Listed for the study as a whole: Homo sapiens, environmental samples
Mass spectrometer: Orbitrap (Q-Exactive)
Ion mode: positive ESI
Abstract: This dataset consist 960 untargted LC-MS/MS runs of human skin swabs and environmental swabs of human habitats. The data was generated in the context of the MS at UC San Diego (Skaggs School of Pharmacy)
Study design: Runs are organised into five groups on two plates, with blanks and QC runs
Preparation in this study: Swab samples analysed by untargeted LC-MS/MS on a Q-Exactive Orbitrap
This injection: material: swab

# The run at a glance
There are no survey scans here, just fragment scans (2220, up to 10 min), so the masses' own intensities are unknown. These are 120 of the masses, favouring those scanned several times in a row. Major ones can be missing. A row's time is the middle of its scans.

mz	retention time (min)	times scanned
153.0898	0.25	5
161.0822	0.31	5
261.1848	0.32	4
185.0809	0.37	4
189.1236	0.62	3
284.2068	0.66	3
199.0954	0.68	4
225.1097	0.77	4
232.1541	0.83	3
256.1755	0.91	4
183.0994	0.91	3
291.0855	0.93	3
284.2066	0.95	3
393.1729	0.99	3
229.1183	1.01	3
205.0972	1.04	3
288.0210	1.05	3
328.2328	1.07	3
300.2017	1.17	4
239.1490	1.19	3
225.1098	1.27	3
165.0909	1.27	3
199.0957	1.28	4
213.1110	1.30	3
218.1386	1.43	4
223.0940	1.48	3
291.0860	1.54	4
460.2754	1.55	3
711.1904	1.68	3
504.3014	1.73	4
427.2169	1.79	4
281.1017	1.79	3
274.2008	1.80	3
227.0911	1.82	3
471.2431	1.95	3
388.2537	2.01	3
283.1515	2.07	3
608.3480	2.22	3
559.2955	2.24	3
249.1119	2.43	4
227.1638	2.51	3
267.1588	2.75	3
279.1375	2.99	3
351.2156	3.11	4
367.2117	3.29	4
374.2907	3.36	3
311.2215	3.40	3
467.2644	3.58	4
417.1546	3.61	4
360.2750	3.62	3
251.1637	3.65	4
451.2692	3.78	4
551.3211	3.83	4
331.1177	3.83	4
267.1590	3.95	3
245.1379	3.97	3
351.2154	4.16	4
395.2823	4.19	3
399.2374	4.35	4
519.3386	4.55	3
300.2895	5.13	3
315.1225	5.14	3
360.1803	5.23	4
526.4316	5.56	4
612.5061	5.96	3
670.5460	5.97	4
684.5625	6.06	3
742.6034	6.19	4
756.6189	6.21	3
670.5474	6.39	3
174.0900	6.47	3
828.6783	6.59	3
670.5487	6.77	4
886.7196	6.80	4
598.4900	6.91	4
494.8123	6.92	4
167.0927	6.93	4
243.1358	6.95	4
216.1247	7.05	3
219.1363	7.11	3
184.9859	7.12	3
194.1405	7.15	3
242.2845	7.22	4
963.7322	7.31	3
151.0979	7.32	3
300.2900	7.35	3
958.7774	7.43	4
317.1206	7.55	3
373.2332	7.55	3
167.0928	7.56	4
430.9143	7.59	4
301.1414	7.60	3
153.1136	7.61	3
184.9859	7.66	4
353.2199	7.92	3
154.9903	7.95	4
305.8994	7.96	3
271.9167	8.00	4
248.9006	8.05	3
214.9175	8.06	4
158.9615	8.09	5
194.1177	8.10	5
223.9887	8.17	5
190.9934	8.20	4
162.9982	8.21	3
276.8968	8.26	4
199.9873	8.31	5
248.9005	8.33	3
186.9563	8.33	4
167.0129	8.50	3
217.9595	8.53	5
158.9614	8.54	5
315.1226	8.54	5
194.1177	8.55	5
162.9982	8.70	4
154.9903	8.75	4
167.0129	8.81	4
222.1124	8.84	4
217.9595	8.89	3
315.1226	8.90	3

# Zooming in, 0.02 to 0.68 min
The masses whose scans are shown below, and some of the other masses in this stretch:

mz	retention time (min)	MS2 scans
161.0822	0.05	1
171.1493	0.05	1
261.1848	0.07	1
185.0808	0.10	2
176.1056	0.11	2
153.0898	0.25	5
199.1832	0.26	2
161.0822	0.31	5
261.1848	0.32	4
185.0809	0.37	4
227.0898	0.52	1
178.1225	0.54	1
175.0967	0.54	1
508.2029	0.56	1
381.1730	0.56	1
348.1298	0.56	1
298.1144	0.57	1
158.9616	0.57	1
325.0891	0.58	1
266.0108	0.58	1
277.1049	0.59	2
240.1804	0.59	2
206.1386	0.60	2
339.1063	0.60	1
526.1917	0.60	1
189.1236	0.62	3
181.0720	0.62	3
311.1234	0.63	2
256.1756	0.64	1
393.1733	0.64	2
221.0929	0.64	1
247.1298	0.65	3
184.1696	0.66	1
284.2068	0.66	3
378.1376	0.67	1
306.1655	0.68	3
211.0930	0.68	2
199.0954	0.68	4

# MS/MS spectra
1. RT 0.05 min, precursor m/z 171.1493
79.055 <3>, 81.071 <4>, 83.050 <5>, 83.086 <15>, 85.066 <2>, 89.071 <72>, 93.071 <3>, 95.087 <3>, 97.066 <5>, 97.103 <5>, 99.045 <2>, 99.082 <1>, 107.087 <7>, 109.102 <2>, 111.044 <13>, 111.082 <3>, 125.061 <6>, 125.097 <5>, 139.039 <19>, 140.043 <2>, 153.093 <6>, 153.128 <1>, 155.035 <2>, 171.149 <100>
C9H19N2O+; most likely C9H18N2O as [M+H]+. No structure assigned.
Chance of each structure for C9H18N2O [M+H]+:
  3-Cyclohexyl-1,1-dimethylurea, CN(C)C(=O)NC1CCCCC1, p=0.25
  1-Cyclohexyl-3-ethylurea, CCNC(=O)NC1CCCCC1, p=0.05
  not listed, p=0.70
Peak assignments:
  m/z 83.086 C6H11+ (C3H8N2O lost)
  m/z 89.071 C3H9N2O+ (C6H10 lost)
  m/z 171.149 precursor

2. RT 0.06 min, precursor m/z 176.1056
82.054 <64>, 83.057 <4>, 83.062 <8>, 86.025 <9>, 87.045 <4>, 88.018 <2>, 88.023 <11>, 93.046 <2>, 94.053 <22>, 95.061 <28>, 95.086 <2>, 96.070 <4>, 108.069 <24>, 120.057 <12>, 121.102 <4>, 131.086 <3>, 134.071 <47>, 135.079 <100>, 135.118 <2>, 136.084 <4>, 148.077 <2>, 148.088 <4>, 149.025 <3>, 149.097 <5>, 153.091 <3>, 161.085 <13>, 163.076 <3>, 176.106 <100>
Low-mass fragments fit 134.071 C7H8N3+. No formula scored well. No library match.

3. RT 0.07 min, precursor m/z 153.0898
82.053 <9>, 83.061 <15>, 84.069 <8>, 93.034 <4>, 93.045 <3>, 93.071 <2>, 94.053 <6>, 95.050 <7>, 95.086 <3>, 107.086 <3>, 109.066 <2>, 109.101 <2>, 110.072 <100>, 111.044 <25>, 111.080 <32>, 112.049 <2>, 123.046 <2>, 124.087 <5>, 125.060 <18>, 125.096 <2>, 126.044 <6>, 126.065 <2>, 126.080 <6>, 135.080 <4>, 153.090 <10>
C9H13O2+; most likely C9H12O2 as [M+H]+. No structure assigned.

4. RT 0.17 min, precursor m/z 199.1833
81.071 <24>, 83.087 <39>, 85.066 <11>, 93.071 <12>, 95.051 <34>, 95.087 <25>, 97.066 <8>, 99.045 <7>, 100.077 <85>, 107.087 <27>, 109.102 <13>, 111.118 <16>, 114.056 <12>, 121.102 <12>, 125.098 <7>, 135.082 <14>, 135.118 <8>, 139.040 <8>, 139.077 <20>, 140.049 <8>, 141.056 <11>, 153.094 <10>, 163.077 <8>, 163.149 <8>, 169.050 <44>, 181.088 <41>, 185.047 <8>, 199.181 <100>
Low-mass fragments fit 111.118 C8H15+. No formula scored well. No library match.

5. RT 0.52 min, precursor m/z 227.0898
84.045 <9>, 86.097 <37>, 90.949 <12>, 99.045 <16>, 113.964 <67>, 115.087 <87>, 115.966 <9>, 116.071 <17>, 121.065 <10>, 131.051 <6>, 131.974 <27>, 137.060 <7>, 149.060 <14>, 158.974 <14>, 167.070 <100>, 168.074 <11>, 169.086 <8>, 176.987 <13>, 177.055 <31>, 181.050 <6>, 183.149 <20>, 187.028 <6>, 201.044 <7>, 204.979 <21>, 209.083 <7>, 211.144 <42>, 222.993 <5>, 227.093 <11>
Low-mass fragments fit 121.065 C8H9O+, 116.071 C5H10NO2+, 115.087 C5H11N2O+, 99.045 C5H7O2+, 84.045 C4H6NO+. No formula scored well. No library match.

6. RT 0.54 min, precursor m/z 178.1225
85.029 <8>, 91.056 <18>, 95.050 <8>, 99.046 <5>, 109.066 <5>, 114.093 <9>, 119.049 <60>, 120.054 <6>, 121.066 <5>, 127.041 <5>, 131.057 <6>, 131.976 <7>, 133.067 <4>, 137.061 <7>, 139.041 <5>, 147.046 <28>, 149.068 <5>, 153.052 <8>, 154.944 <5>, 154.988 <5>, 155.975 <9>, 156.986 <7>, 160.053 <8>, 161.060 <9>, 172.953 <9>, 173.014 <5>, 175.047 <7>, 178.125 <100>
Precursor loses C3H9N to 119.049. Low-mass fragments fit 95.050 C6H7O+. No formula scored well. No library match.

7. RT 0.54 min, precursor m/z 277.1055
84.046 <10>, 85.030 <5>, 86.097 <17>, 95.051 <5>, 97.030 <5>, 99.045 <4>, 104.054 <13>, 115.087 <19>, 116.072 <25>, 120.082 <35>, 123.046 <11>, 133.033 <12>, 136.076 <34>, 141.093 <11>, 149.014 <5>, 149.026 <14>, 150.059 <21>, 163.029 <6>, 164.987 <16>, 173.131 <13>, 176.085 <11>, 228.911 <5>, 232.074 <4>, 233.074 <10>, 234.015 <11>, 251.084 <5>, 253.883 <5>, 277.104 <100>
Low-mass fragments fit 136.076 C8H10NO+, 115.087 C5H11N2O+, 86.097 C5H12N+. Often a marker: 136.076 (tyrosine immonium), 86.097 (leucine or isoleucine immonium); isomers are possible. No formula scored well. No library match.

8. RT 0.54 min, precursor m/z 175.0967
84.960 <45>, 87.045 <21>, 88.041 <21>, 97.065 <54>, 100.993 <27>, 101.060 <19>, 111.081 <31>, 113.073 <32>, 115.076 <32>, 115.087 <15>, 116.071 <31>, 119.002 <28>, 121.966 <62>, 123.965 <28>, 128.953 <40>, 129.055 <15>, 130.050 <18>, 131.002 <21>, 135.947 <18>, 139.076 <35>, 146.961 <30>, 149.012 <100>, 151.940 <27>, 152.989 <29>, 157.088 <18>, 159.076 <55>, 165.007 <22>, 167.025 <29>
Ion formula probably C8H15O4+. Some main peaks are unassigned, so the spectrum may be mixed.

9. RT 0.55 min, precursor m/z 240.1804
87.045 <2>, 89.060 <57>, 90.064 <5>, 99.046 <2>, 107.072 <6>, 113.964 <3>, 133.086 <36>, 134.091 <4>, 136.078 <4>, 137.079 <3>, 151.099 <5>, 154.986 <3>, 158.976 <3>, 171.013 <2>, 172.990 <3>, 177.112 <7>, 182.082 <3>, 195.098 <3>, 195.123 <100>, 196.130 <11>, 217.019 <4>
Likely 3,6,9,12-Tetraoxatetradecan-1-ol, CCOCCOCCOCCOCCO (C10H22O5, [M+NH4]+). Likely class: Organooxygen compounds. This scan alone may not settle the call.
Chance of each structure for C10H22O5 [M+NH4]+:
  3,6,9,12-Tetraoxatetradecan-1-ol, CCOCCOCCOCCOCCO, p=0.72
  not listed, p=0.28
Peak assignments:
  m/z 89.060 C4H9O2+
  m/z 177.112 C8H17O4+
  m/z 195.123 C8H19O5+ (C2H7N lost)

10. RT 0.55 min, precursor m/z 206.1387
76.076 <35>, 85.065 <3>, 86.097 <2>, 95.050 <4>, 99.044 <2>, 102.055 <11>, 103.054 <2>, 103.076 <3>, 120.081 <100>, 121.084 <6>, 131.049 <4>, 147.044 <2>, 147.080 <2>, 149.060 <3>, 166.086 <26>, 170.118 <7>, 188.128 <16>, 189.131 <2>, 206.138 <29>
Likely Dexpanthenol, CC(C)(CO)C(O)C(=O)NCCCO (C9H19NO4, [M+H]+).
Chance of each structure for C9H19NO4 [M+H]+:
  Dexpanthenol, CC(C)(CO)C(O)C(=O)NCCCO, p=0.74
  not listed, p=0.26
Peak assignments:
  m/z 76.076 C3H10NO+ (C6H10O3 lost)
  m/z 102.055 C4H8NO2+ (*C(=O)NCCCO)
  m/z 120.081 C8H10N+
  m/z 170.118 C9H16NO2+ (2 H2O lost)
  m/z 188.128 C9H18NO3+ (H2O lost)
  m/z 206.138 precursor

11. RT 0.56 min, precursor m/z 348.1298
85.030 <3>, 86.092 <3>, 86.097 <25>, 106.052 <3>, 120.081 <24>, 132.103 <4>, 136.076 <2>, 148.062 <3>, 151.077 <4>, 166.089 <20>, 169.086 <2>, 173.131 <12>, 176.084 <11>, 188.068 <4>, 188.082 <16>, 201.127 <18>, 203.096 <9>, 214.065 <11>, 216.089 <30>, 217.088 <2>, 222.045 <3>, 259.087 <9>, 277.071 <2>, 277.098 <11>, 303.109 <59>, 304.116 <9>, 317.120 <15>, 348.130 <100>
Tentatively Kinetin Riboside, OCC1OC(n2cnc3c(NCc4ccco4)ncnc32)C(O)C1O (C15H17N5O5, [M+H]+).
Chance of each structure for C15H17N5O5 [M+H]+:
  Kinetin Riboside, OCC1OC(n2cnc3c(NCc4ccco4)ncnc32)C(O)C1O, p=0.51
  not listed, p=0.49
Peak assignments:
  m/z 86.097 C5H12N+
  m/z 120.081 C8H10N+
  m/z 148.062 C6H6N5+
  m/z 176.084 C11H12O2+•
  m/z 188.082 C10H10N3O+ (C5H8N2O4 lost)
  m/z 201.127 C12H15N3+•
  m/z 216.089 C10H10N5O+ (C5H8O4 lost)
  m/z 303.109 C14H15N4O4+ (CH3NO lost)
  m/z 304.116 C14H16N4O4+•
  m/z 348.130 precursor

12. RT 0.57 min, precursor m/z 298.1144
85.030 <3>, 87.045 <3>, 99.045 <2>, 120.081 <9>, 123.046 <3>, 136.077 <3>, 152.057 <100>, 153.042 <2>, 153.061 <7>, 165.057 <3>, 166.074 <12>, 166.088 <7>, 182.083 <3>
The ion is C11H16N5O5+. This scan alone may not settle the call.
Peak assignments:
  m/z 120.081 C8H10N+ (C3H6N4O5 lost)
  m/z 152.057 C5H6N5O+ (C6H10O4 lost)
  m/z 166.074 C8H10N2O2+•

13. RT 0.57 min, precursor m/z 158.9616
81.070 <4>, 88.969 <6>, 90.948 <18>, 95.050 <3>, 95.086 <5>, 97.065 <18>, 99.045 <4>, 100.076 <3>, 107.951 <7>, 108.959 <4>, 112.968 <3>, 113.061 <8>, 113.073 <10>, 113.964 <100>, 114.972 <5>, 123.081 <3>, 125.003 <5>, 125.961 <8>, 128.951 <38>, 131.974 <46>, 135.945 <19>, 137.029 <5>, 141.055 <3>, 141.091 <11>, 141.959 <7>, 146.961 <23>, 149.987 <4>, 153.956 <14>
Reads as salt cluster ion.

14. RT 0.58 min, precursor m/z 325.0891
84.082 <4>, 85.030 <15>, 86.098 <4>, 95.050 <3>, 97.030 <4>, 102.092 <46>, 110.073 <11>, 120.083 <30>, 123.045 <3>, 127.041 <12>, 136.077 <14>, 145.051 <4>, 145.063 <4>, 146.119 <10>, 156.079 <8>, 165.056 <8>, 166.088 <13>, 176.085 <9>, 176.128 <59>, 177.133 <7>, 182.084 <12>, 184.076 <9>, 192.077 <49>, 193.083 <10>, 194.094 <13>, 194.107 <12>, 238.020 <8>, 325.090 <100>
Low-mass fragments fit 123.045 C7H7O2+, 102.092 C5H12NO+. No formula scored well. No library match.

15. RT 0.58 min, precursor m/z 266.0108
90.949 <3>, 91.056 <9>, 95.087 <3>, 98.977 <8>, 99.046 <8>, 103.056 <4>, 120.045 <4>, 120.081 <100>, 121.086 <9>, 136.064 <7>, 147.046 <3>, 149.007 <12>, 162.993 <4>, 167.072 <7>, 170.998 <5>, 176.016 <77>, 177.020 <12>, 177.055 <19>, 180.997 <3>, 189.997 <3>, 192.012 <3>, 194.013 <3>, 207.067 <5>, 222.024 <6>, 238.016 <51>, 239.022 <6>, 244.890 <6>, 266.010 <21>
Precursor loses CO to 238.016. No formula scored well. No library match.

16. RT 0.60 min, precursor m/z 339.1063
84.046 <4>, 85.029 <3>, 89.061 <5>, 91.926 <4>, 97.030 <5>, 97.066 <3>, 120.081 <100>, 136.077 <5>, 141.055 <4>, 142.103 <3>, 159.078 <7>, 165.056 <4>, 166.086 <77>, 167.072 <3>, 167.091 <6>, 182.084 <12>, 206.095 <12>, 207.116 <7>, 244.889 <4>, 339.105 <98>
Low-mass fragments fit 120.081 C8H10N+. Often a marker: 120.081 (phenylalanine immonium); isomers are possible. Formula candidates: C10H20N4O7P+ 0.08. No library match.

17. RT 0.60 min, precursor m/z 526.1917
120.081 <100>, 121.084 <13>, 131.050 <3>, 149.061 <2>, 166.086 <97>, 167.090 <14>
Ion formula probably C24H32NO12+.
Peak assignments:
  m/z 120.081 C8H10N+
  m/z 166.086 C9H12NO2+

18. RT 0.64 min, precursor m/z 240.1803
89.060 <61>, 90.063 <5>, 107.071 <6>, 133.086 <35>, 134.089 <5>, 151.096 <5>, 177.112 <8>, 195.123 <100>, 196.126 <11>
Likely 3,6,9,12-Tetraoxatetradecan-1-ol, CCOCCOCCOCCOCCO (C10H22O5, [M+NH4]+). Likely class: Organooxygen compounds.
Chance of each structure for C10H22O5 [M+NH4]+:
  3,6,9,12-Tetraoxatetradecan-1-ol, CCOCCOCCOCCOCCO, p=0.73
  not listed, p=0.27
Peak assignments:
  m/z 89.060 C4H9O2+
  m/z 107.071 C4H11O3+ (*OCCOCCO)
  m/z 151.096 C6H15O4+ (*OCCOCCOCCO)
  m/z 177.112 C8H17O4+
  m/z 195.123 C8H19O5+ (C2H7N lost)

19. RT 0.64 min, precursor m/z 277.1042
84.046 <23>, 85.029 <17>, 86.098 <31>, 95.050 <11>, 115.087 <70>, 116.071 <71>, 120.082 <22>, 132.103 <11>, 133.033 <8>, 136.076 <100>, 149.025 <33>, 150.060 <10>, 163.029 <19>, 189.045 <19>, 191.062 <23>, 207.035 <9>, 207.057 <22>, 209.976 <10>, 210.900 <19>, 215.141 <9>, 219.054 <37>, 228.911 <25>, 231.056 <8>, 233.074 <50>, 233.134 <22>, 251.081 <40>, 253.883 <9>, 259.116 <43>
Low-mass fragments fit 136.076 C8H10NO+, 116.071 C5H10NO2+, 115.087 C5H11N2O+. Often a marker: 136.076 (tyrosine immonium); isomers are possible. No formula scored well. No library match.

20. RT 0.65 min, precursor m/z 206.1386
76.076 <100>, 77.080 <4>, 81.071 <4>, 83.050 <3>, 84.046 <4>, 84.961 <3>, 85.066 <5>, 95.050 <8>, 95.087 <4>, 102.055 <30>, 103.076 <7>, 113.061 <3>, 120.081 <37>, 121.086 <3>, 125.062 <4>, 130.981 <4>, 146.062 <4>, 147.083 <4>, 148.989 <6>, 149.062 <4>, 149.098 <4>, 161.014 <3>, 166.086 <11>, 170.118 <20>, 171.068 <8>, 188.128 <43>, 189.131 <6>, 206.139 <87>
Likely Dexpanthenol, CC(C)(CO)C(O)C(=O)NCCCO (C9H19NO4, [M+H]+).
Chance of each structure for C9H19NO4 [M+H]+:
  Dexpanthenol, CC(C)(CO)C(O)C(=O)NCCCO, p=0.78
  not listed, p=0.22
Peak assignments:
  m/z 76.076 C3H10NO+ (C6H10O3 lost)
  m/z 95.050 C6H7O+
  m/z 102.055 C4H8NO2+ (*C(=O)NCCCO)
  m/z 103.076 C5H11O2+ (*C(O)C(C)(C)CO)
  m/z 120.081 C8H10N+
  m/z 170.118 C9H16NO2+ (2 H2O lost)
  m/z 188.128 C9H18NO3+ (H2O lost)
  m/z 206.139 precursor

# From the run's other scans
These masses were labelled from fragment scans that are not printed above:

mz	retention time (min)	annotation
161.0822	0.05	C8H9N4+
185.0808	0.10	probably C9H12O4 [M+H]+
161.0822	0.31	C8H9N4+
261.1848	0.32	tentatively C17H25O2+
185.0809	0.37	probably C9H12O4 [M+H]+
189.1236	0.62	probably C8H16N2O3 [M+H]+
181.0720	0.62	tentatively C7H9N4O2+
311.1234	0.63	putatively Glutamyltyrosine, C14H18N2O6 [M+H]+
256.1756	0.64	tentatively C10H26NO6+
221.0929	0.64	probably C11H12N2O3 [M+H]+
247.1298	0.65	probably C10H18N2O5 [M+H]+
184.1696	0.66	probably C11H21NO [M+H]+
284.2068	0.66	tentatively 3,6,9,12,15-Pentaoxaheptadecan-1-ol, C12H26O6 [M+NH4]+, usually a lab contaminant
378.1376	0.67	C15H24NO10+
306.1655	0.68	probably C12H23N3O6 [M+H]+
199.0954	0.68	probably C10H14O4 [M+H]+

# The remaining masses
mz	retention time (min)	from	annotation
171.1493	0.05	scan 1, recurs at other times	probably C9H18N2O [M+H]+ (perhaps background, or a peak's tail)
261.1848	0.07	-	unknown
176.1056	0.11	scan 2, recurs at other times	unknown (perhaps background, or a peak's tail)
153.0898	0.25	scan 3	probably C9H12O2 [M+H]+
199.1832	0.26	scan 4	unknown
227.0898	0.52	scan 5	unknown
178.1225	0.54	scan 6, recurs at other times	unknown (perhaps background, or a peak's tail)
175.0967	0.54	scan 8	tentatively C8H15O4+ (the spectrum may be mixed)
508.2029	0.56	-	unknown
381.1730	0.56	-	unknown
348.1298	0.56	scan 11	tentatively Kinetin Riboside, C15H17N5O5 [M+H]+
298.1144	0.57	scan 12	probably C11H16N5O5+
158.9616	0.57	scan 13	probably a salt cluster ion
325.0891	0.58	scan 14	unknown
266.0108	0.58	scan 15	unknown
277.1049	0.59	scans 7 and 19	unknown
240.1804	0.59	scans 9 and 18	likely 3,6,9,12-Tetraoxatetradecan-1-ol, C10H22O5 [M+NH4]+, usually a lab contaminant
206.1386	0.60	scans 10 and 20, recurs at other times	likely Dexpanthenol, C9H19NO4 [M+H]+ (perhaps background, or a peak's tail)
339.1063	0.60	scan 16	unknown
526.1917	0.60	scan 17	tentatively C24H32NO12+
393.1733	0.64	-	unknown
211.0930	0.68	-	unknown